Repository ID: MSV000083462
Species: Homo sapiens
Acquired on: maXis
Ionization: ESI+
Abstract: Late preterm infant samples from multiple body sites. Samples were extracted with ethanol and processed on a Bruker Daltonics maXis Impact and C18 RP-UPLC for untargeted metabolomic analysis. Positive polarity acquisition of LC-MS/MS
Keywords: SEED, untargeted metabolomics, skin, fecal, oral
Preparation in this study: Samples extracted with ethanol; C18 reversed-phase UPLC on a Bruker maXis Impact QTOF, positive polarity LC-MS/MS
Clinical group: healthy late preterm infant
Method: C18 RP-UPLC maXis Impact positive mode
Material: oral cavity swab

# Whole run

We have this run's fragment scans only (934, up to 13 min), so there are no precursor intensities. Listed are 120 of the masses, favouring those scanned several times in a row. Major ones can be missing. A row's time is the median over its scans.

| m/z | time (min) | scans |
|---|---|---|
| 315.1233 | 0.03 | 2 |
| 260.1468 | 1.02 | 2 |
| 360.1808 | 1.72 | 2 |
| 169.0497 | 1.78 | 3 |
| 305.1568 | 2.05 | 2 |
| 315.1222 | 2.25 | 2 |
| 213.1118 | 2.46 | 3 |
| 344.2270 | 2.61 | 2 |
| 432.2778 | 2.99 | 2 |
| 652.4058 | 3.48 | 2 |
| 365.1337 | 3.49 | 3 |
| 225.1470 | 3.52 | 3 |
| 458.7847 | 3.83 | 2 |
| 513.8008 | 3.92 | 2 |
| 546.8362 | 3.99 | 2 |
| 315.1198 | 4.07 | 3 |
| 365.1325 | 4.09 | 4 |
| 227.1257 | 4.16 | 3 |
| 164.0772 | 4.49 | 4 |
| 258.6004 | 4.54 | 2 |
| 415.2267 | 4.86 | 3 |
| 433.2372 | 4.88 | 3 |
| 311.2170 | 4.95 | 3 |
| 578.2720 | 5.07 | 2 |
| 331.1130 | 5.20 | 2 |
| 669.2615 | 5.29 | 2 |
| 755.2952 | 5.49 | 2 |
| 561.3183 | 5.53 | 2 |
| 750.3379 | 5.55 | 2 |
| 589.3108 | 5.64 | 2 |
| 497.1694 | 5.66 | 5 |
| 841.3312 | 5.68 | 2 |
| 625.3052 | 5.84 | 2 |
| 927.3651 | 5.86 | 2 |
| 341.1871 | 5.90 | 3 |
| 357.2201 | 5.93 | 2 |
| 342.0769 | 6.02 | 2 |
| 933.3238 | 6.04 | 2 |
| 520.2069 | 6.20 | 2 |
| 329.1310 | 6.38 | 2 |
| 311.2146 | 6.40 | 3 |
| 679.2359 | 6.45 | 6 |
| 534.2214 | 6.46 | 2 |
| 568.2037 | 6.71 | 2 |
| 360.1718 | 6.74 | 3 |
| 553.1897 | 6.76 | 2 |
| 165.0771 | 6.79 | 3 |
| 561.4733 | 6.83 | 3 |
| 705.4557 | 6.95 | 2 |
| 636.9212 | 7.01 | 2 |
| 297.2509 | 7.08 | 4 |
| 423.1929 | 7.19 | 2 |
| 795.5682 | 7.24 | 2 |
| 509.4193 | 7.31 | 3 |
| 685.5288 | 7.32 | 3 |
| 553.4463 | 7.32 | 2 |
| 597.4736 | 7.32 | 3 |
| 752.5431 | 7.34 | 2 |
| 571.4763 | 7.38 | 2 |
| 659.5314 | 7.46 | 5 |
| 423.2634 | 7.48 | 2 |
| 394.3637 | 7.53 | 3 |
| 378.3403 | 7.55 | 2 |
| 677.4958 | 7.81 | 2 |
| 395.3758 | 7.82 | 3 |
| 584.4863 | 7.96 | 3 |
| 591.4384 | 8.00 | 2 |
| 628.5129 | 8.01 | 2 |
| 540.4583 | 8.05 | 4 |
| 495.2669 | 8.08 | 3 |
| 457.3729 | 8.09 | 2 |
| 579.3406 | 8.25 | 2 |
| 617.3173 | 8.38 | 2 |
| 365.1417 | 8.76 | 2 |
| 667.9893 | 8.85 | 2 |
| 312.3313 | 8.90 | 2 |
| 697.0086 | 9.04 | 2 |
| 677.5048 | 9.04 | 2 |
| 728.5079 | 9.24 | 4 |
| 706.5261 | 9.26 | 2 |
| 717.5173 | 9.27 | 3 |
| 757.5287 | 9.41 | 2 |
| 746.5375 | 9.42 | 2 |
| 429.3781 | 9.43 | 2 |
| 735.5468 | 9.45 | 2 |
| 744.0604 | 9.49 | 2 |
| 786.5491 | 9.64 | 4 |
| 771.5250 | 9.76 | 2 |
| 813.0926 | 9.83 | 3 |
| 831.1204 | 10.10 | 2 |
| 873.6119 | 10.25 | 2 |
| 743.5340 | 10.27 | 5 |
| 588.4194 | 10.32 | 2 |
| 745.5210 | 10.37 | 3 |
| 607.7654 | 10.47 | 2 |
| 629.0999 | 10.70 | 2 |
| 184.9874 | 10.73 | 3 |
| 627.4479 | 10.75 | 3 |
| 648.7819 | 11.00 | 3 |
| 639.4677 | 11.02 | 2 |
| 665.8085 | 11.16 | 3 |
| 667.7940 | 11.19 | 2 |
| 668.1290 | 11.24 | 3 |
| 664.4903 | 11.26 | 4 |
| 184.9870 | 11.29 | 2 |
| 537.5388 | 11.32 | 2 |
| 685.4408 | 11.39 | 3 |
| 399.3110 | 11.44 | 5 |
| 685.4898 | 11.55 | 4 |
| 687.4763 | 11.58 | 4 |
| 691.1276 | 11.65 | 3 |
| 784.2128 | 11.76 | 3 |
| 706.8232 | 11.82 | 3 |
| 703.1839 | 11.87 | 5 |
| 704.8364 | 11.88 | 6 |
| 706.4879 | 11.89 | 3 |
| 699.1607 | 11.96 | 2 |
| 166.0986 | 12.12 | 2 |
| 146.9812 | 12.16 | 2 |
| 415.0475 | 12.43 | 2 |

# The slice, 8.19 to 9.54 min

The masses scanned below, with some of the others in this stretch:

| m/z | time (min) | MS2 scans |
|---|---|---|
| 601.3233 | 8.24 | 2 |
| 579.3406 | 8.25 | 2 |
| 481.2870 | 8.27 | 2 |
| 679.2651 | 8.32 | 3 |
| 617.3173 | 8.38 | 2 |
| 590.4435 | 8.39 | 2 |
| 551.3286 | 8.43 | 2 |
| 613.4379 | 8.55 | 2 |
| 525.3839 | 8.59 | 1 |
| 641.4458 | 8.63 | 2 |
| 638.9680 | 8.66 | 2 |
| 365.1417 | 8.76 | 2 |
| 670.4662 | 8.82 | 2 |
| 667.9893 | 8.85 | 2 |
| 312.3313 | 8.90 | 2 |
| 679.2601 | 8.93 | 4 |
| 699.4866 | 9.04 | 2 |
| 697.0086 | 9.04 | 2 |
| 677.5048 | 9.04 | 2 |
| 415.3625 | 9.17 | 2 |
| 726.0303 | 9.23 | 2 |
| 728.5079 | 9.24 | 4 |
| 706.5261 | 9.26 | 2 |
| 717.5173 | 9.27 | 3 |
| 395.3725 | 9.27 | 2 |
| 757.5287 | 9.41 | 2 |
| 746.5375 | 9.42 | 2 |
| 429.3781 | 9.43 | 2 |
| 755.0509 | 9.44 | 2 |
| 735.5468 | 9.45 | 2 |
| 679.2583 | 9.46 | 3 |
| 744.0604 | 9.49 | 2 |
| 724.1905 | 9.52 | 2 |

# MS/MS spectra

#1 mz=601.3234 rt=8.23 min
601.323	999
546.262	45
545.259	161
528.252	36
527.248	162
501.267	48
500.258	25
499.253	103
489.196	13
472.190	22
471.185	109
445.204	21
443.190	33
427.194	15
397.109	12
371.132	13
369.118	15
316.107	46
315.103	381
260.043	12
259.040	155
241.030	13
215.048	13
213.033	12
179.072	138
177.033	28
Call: Neutral losses: C4H8 to 545.259. Tentative formulas, best first: C30H49O12+, score 0.18. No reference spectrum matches.

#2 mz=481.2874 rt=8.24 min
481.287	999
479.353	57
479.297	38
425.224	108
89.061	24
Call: Best ion formula, uncertain: C32H37N2O2+. A better scan would help confirm this.
Possible structures for C32H36N2O2 [M+H]+ (probability): 4-[4-(4-butoxyanilino)phenyl]-N-(4-butoxyphenyl)aniline, CCCCOc1ccc(Nc2ccc(-c3ccc(Nc4ccc(OCCCC)cc4)cc3)cc2)cc1 (0.06) | CCCCn1c2cc3c(=O)c4c(C)cc(C)cc4n(CCCC)c3cc2c(=O)c2c(C)cc(C)cc21 (0.05) | 2,5,9-tributyl-12H-quinolino[2,3-b]acridine-7,14-dione, CCCCc1ccc2[nH]c3cc4c(=O)c5cc(CCCC)ccc5n(CCCC)c4cc3c(=O)c2c1 (0.03) | other (0.86)
Peak assignments: m/z 425.224 C28H29N2O2+ (loss of C4H8) | m/z 481.287 C32H37N2O2+ precursor

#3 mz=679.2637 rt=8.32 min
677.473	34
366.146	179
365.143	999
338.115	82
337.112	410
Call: Tentative formulas, best first: C33H43O15+, score 0.17. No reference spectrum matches.

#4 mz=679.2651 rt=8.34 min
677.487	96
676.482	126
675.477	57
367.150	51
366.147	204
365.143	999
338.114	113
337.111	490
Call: Tentative formulas, best first: C33H43O15+, score 0.08. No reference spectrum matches.

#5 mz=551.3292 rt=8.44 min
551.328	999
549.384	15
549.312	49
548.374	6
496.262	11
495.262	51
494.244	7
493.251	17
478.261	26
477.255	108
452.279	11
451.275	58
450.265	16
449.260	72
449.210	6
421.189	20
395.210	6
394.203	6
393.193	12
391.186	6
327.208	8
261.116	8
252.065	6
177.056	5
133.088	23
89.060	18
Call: Ion C33H44FN2O4+, likely [M+H]+ of C33H43FN2O4; structure open. A better scan would help confirm this.
Possible structures for C33H43FN2O4 [M+H]+ (probability): Cc1nc2c(cc(C3CCC(C)(C)CC3)n2C)c(-c2cc(F)c3c(c2C)CCCO3)c1C(OC(C)(C)C)C(=O)O (0.27) | other (0.73)
Peak assignments: m/z 391.186 C25H27O4+ | m/z 394.203 C24H28NO4+ | m/z 395.210 C24H28FN2O2+ | m/z 421.189 C25H26FN2O3+ | m/z 449.210 C28H30FO4+ | m/z 477.255 C29H34FN2O3+ (loss of C4H10O) | m/z 493.251 C29H34FN2O4+ (loss of C4H10) | m/z 495.262 C29H36FN2O4+ (loss of C4H8) | m/z 551.328 C33H44FN2O4+ precursor

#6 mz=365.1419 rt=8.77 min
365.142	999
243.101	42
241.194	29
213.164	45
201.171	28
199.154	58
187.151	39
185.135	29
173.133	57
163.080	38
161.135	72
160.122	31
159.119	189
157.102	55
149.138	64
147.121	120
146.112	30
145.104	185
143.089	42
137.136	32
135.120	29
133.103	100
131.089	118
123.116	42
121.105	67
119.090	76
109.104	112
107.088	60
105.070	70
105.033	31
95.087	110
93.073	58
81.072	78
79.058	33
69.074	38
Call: Small ions: 149.138 C5H17N4O+, 95.087 C7H11+, 81.072 C6H9+. Formula: undetermined. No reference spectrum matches.

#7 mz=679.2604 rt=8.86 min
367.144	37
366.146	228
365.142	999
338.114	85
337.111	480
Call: Tentative formulas, best first: C33H43O15+, score 0.42. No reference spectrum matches.

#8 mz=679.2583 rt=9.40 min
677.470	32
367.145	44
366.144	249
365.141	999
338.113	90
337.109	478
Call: Tentative formulas, best first: C33H43O15+, score 0.27. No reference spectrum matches.

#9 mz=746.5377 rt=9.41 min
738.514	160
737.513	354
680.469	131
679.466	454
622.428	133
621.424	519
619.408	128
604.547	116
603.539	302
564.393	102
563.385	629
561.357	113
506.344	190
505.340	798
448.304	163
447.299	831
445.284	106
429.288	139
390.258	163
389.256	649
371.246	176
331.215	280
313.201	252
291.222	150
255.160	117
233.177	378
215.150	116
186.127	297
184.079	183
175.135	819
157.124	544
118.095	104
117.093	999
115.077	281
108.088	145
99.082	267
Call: Small ions: 115.077 C6H11O2+. Formula: undetermined. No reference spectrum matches.

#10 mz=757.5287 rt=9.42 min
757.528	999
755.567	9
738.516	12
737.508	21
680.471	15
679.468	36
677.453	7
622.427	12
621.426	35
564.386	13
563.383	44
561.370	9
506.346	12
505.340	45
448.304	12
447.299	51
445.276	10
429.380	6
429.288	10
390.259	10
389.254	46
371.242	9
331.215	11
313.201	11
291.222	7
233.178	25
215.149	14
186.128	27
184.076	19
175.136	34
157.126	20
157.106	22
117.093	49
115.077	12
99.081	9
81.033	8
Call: Best ion formula, uncertain: C42H75N2NaO6P+. Another ion of the same compound would help confirm this.
Peak assignments: m/z 81.033 C5H5O+ | m/z 99.081 C6H11O+ | m/z 115.077 C6H11O2+ | m/z 184.076 C12H10NO+ | m/z 186.128 C13H16N+ | m/z 215.149 C12H20N2Na+ | m/z 757.528 C42H75N2NaO6P+ precursor

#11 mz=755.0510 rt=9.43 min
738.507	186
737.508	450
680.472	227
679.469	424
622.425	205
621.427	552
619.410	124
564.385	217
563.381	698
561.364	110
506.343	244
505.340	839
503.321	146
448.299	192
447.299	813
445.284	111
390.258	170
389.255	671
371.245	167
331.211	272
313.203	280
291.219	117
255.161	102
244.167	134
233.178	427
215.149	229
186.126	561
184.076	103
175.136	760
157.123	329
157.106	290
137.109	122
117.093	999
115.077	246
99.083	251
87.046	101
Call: Small ions: 137.109 C8H13N2+, 117.093 C6H13O2+, 115.077 C6H11O2+. Formula: undetermined. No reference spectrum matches.

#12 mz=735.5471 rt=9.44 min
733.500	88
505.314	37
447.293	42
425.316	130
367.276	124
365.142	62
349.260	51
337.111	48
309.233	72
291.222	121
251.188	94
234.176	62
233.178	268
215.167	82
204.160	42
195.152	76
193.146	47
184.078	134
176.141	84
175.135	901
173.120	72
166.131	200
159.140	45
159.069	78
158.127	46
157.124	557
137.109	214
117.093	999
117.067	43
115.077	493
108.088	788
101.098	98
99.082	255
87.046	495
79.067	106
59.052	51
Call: Best ion formula, uncertain: C42H76N2O6P+. A better scan would help confirm this. Some main peaks are unassigned, so the spectrum may be mixed.

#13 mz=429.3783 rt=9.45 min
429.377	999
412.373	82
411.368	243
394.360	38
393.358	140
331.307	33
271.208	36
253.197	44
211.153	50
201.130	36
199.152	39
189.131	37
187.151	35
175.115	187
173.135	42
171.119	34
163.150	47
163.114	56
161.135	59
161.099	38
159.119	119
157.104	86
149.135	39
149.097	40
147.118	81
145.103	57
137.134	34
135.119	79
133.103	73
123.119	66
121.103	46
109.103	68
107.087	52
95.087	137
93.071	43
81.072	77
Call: The ion is C29H49O2+. A better scan would help confirm this.

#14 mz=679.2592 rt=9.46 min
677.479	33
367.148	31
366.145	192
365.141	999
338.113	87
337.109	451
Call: Tentative formulas, best first: C33H43O15+, score 0.36. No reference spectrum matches.

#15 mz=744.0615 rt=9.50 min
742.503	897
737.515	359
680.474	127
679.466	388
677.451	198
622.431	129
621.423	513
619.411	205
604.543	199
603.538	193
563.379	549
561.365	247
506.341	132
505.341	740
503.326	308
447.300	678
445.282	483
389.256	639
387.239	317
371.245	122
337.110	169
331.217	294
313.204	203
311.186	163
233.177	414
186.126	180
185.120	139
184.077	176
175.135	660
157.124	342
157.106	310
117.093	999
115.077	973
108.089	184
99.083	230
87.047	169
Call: Small ions: 157.124 C9H17O2+, 115.077 C6H11O2+. Formula: undetermined. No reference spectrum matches.

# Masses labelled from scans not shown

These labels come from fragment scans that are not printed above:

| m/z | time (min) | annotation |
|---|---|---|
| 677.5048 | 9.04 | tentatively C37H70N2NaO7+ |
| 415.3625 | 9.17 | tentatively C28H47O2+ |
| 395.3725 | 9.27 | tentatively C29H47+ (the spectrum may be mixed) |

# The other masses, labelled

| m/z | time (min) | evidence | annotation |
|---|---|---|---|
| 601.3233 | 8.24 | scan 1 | no label |
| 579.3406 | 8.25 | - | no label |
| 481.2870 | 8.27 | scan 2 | tentatively C32H37N2O2+ |
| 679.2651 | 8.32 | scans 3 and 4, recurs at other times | no label (perhaps background, or a peak's tail) |
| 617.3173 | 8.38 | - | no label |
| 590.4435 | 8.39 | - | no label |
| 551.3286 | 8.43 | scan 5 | probably C33H43FN2O4 [M+H]+ |
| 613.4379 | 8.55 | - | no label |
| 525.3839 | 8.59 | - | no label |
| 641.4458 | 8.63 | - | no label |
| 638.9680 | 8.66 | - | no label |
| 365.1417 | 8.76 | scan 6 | no label |
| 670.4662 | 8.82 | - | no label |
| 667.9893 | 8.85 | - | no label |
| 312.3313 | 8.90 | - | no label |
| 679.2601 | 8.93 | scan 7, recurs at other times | no label (perhaps background, or a peak's tail) |
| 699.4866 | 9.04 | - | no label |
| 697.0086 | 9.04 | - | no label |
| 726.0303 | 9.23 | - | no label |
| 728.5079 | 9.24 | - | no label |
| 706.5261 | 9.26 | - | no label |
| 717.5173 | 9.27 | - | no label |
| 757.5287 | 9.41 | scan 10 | tentatively C42H75N2NaO6P+ |
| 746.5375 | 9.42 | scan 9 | no label |
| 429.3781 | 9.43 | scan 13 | probably C29H49O2+ |
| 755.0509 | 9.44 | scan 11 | no label |
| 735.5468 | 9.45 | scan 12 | tentatively C42H76N2O6P+ (the spectrum may be mixed) |
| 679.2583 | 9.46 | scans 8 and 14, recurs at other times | no label (perhaps background, or a peak's tail) |
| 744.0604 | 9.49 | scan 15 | no label |
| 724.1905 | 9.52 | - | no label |